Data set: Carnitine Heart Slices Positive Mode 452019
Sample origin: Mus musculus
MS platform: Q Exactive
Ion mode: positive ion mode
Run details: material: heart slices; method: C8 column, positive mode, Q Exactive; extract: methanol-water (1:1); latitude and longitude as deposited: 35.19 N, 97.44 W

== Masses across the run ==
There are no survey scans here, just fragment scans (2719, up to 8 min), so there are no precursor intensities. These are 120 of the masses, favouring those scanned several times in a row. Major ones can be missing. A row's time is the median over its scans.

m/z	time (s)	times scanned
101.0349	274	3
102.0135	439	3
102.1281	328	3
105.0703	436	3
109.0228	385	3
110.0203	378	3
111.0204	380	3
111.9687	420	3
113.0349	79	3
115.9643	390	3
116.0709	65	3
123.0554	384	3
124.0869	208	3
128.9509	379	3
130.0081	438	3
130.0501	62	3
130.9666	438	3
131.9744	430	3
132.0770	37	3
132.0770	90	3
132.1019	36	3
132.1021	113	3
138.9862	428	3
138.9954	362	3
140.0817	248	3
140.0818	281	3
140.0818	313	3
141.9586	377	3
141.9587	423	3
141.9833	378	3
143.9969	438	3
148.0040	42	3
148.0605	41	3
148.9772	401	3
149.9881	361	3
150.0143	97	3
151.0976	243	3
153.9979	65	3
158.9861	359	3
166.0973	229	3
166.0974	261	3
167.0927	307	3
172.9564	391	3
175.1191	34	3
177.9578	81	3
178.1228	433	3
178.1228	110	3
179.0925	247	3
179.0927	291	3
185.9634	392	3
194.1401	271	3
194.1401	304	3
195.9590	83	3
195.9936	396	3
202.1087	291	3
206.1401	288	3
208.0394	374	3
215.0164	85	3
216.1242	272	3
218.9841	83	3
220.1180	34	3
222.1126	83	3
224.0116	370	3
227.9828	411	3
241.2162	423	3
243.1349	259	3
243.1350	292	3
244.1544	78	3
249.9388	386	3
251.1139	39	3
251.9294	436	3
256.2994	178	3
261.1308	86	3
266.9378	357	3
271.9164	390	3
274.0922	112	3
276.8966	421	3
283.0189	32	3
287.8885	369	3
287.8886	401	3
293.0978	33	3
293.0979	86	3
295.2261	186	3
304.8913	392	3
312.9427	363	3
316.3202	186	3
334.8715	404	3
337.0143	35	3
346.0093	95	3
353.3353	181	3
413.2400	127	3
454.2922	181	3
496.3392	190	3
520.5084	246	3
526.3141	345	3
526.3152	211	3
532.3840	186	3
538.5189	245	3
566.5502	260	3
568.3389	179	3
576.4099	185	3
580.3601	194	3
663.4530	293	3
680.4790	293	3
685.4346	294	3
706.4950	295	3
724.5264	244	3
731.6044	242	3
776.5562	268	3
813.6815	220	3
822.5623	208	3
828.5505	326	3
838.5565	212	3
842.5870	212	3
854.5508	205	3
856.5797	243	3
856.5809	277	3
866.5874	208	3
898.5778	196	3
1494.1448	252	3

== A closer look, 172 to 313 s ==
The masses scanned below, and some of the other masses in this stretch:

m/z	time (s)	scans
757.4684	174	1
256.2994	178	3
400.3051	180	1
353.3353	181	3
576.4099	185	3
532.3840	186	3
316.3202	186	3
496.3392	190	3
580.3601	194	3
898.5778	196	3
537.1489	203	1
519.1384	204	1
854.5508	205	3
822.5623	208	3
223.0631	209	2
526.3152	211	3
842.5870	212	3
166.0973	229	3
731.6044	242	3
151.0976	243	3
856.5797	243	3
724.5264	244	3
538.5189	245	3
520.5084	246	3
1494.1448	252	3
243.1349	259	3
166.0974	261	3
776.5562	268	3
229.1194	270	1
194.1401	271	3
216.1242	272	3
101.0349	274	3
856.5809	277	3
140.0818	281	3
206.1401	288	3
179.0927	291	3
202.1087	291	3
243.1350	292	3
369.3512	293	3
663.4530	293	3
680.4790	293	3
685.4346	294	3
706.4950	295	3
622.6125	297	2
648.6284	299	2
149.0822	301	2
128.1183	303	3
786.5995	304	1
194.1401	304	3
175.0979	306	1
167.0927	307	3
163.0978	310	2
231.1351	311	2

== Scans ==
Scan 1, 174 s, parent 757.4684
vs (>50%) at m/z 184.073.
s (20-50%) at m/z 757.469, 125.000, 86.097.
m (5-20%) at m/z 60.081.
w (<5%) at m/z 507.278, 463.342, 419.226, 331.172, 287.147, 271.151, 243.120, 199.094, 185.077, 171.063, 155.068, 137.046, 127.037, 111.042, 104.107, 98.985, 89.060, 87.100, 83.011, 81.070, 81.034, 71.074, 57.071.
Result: Fragments with one fitting formula: 86.097 C5H12N+, 60.081 C3H10N+.

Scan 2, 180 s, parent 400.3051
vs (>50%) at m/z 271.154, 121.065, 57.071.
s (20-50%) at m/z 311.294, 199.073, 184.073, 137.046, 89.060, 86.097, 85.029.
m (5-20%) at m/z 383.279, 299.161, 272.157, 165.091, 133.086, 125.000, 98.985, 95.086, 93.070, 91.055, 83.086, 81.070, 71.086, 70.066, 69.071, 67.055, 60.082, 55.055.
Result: Candidate ion formulas, none certain: C22H42NO5+, score 0.88. Neutral losses: NH3 to 383.279. Fragments with one fitting formula: 93.070 C7H9+, 89.060 C4H9O2+, 86.097 C5H12N+, 85.029 C4H5O2+, 57.071 C4H9+.

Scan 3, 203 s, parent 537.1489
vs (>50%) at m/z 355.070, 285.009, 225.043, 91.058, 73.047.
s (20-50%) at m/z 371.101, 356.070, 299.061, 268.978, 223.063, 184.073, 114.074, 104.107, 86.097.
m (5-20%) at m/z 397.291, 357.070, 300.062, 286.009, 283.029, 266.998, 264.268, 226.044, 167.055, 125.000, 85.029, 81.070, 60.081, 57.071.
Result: Reads as siloxane background ion. Confidence 0.95.

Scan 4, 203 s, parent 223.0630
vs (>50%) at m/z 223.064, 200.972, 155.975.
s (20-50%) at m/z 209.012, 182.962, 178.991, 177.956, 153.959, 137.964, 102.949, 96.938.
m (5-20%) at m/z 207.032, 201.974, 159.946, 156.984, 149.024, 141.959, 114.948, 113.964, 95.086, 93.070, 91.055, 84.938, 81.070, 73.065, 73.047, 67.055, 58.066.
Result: Fragments with one fitting formula: 95.086 C7H11+, 91.055 C7H7+, 81.070 C6H9+, 67.055 C5H7+, 58.066 C3H8N+.

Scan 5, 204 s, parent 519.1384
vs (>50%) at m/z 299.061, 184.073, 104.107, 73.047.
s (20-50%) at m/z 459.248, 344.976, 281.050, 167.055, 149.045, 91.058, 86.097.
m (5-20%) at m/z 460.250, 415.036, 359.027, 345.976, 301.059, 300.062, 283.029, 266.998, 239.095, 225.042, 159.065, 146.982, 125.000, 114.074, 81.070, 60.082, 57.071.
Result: Fragments with one fitting formula: 104.107 C5H14NO+, 86.097 C5H12N+, 81.070 C6H9+, 60.082 C3H10N+, 57.071 C4H9+.

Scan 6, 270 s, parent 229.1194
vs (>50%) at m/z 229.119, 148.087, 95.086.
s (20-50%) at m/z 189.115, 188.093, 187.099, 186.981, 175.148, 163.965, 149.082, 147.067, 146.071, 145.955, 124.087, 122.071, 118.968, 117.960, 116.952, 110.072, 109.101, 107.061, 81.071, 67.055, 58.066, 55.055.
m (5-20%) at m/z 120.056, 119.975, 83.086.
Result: Ion formula probably C11H13N6+. The call may need more than this one scan. Confidence 0.68.

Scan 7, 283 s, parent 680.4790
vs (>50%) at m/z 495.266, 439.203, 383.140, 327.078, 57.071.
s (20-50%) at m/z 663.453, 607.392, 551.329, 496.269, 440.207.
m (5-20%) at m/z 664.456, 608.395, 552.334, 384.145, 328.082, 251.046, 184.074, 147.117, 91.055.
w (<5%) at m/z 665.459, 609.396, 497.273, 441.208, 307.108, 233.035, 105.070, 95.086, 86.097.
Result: Likely Tris(2,4-di-tert-butylphenyl)phosphate, CC(C)(C)c1ccc(OP(=O)(Oc2ccc(C(C)(C)C)cc2C(C)(C)C)Oc2ccc(C(C)(C)C)cc2C(C)(C)C)c(C(C)(C)C)c1 (C42H63O4P, [M+NH4]+). Confidence 0.72.
Possible structures for C42H63O4P [M+NH4]+ (probability): Tris(2,4-di-tert-butylphenyl)phosphate, CC(C)(C)c1ccc(OP(=O)(Oc2ccc(C(C)(C)C)cc2C(C)(C)C)Oc2ccc(C(C)(C)C)cc2C(C)(C)C)c(C(C)(C)C)c1: 0.72; something else: 0.28

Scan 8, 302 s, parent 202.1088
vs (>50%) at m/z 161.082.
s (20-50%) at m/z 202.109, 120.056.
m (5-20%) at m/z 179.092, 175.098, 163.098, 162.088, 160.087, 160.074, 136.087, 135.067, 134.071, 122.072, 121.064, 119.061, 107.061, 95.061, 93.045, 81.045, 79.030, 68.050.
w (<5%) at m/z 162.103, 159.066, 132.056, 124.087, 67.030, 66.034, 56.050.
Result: Ion formula C10H12N5+; adduct and structure open. Confidence 0.99.

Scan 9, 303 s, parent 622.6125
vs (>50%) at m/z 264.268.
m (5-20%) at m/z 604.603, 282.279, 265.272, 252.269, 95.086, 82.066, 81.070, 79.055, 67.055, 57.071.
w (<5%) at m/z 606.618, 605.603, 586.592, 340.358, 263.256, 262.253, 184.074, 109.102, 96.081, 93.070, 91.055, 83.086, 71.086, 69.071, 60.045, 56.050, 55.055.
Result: Cer 18:1;O2/22:0, C40H79NO3, [M+H]+; ceramide by its class-specific fragments.

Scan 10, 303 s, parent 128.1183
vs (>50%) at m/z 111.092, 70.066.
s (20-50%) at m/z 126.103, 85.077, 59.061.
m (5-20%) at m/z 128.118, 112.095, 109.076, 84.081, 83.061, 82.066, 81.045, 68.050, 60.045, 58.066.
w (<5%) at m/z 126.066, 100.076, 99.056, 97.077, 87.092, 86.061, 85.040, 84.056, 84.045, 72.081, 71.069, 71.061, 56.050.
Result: Ion formula C6H14N3+; adduct and structure open. Confidence 0.99.

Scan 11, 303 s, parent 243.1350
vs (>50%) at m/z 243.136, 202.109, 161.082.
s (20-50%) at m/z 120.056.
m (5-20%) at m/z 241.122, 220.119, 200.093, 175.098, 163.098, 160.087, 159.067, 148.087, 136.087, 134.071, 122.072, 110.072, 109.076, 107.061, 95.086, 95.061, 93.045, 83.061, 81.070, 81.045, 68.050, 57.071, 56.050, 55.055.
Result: Ion formula C12H15N6+; adduct and structure open. Another ion of the same compound would help confirm this. Confidence 0.97.

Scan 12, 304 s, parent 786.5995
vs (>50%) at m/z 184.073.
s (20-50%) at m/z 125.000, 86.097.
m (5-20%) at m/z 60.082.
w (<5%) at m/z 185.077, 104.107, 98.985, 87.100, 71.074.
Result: phosphatidylcholine; PC 36:2; C44H84NO8P; [M+H]+.

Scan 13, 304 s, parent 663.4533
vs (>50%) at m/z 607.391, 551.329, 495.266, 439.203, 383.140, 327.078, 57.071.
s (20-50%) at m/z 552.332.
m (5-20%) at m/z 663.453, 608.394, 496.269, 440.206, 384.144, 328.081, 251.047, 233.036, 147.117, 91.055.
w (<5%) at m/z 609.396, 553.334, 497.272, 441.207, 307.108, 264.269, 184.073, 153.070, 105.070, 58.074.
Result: This mass peaks at the same time as that of scan 7, and the two masses fit one molecule, C42H63O4P, as [M+NH4]+ there and [M+H]+ here. [M+H]+ of C42H63O4P. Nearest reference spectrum Tris(2,4-di-tert-butylphenyl)phosphate, CC(C)(C)c1ccc(OP(=O)(Oc2ccc(C(C)(C)C)cc2C(C)(C)C)Oc2ccc(C(C)(C)C)cc2C(C)(C)C)c(C(C)(C)C)c1; the fit is partial, so an isomer is as likely.

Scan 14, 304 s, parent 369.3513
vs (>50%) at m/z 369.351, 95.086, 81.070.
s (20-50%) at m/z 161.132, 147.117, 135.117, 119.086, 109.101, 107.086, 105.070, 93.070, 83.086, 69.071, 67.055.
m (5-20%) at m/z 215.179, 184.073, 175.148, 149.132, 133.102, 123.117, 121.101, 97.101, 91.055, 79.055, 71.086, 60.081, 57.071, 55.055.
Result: Precursor ion composition C27H45+; no structure assigned.

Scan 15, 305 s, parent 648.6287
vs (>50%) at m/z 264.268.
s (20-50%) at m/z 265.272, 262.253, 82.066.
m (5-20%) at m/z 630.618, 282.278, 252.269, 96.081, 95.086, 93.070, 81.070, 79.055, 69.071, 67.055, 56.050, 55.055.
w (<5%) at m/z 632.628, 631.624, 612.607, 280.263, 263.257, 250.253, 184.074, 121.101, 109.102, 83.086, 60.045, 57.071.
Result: [M+H]+ of Cer 18:1;O2/24:1, C42H81NO3 (rule-based lipid annotation).

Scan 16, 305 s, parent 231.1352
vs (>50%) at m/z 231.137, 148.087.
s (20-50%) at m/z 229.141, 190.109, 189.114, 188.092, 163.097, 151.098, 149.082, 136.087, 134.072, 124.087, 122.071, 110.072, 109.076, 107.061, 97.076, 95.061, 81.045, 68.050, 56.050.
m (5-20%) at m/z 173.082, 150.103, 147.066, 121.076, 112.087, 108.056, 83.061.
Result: Ion formula C11H15N6+; adduct and structure open. Another ion of the same compound would help confirm this. Confidence 0.95.

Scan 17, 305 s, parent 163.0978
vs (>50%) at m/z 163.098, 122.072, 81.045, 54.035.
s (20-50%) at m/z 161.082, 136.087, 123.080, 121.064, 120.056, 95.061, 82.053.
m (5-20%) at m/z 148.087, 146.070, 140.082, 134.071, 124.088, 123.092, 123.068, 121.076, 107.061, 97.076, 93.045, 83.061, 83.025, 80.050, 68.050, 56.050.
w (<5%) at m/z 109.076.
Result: Ion formula C8H11N4+; adduct and structure open. Confidence 1.00.

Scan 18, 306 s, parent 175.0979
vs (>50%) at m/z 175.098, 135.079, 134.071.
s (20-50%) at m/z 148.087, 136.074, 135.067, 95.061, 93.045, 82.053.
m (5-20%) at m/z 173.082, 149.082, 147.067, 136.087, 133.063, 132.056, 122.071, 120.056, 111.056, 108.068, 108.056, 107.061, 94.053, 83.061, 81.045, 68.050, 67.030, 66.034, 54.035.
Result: Ion formula C9H11N4+; adduct and structure open. Confidence 1.00.

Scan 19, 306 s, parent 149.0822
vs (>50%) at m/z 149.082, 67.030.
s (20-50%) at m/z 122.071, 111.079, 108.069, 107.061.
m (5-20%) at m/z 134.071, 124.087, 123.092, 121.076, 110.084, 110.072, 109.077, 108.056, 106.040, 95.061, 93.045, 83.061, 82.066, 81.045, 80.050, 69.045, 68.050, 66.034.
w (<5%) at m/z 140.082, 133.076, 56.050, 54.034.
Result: Ion formula C7H9N4+; adduct and structure open. Confidence 0.99.

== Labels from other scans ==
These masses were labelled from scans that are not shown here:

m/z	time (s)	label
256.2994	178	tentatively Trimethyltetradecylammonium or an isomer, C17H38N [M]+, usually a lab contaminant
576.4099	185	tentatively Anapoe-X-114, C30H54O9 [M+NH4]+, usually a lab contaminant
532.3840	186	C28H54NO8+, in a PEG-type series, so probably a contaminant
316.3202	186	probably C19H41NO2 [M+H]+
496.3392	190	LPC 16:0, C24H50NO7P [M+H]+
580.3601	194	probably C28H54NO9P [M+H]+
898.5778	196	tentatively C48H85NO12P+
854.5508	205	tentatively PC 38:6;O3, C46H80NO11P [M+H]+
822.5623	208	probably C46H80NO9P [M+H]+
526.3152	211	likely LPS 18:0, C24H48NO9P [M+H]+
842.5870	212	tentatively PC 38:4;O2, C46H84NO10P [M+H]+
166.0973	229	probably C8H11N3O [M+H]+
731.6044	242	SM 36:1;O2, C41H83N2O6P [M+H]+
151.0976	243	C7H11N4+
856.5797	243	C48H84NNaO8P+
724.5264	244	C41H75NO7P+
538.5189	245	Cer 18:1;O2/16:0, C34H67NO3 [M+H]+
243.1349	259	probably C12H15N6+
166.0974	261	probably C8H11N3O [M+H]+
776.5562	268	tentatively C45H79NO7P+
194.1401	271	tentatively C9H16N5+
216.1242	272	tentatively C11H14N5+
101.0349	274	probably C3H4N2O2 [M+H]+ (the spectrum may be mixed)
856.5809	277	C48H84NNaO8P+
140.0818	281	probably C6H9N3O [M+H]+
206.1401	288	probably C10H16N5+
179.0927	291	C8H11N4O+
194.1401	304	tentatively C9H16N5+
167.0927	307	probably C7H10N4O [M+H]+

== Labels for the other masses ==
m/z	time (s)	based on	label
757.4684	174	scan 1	unknown
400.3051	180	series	probably a PEG-type polymer or detergent, one of a series with steps of C2H4O
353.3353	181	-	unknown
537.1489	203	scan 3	probably a siloxane background ion
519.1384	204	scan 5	unknown
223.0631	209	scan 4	unknown
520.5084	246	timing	probably [M+H-H2O]+ of the molecule that gives 538.5189 (Cer 18:1;O2/16:0)
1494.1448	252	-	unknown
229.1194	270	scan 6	tentatively C11H13N6+
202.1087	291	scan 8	C10H12N5+
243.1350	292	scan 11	probably C12H15N6+
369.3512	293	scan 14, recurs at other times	C27H45+ (perhaps background, or a peak's tail)
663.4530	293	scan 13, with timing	probably [M+H]+ of the molecule that gives 680.4790 (likely Tris(2,4-di-tert-butylphenyl)phosphate), usually a lab contaminant
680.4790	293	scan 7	likely Tris(2,4-di-tert-butylphenyl)phosphate, C42H63O4P [M+NH4]+, usually a lab contaminant
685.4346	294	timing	probably [M+Na]+ of the molecule that gives 680.4790 (likely Tris(2,4-di-tert-butylphenyl)phosphate), usually a lab contaminant
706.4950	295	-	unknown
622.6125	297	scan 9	Cer 18:1;O2/22:0, C40H79NO3 [M+H]+
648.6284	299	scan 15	Cer 18:1;O2/24:1, C42H81NO3 [M+H]+
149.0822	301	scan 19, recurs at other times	C7H9N4+ (perhaps background, or a peak's tail)
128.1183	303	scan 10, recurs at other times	C6H14N3+ (perhaps background, or a peak's tail)
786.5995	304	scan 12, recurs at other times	PC 36:2, C44H84NO8P [M+H]+ (perhaps background, or a peak's tail)
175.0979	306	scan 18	C9H11N4+
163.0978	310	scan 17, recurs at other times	C8H11N4+ (perhaps background, or a peak's tail)
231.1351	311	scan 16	probably C11H15N6+

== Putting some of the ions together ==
- At 245 s, 2 masses probably come from one molecule, Cer 18:1;O2/16:0 (C34H67NO3): 538.5189 [M+H]+ and 520.5084 [M+H-H2O]+.
- At 293 s, 3 masses probably come from one molecule, likely Tris(2,4-di-tert-butylphenyl)phosphate (C42H63O4P), usually a lab contaminant: 680.4790 [M+NH4]+, 663.4530 [M+H]+ and 685.4346 [M+Na]+.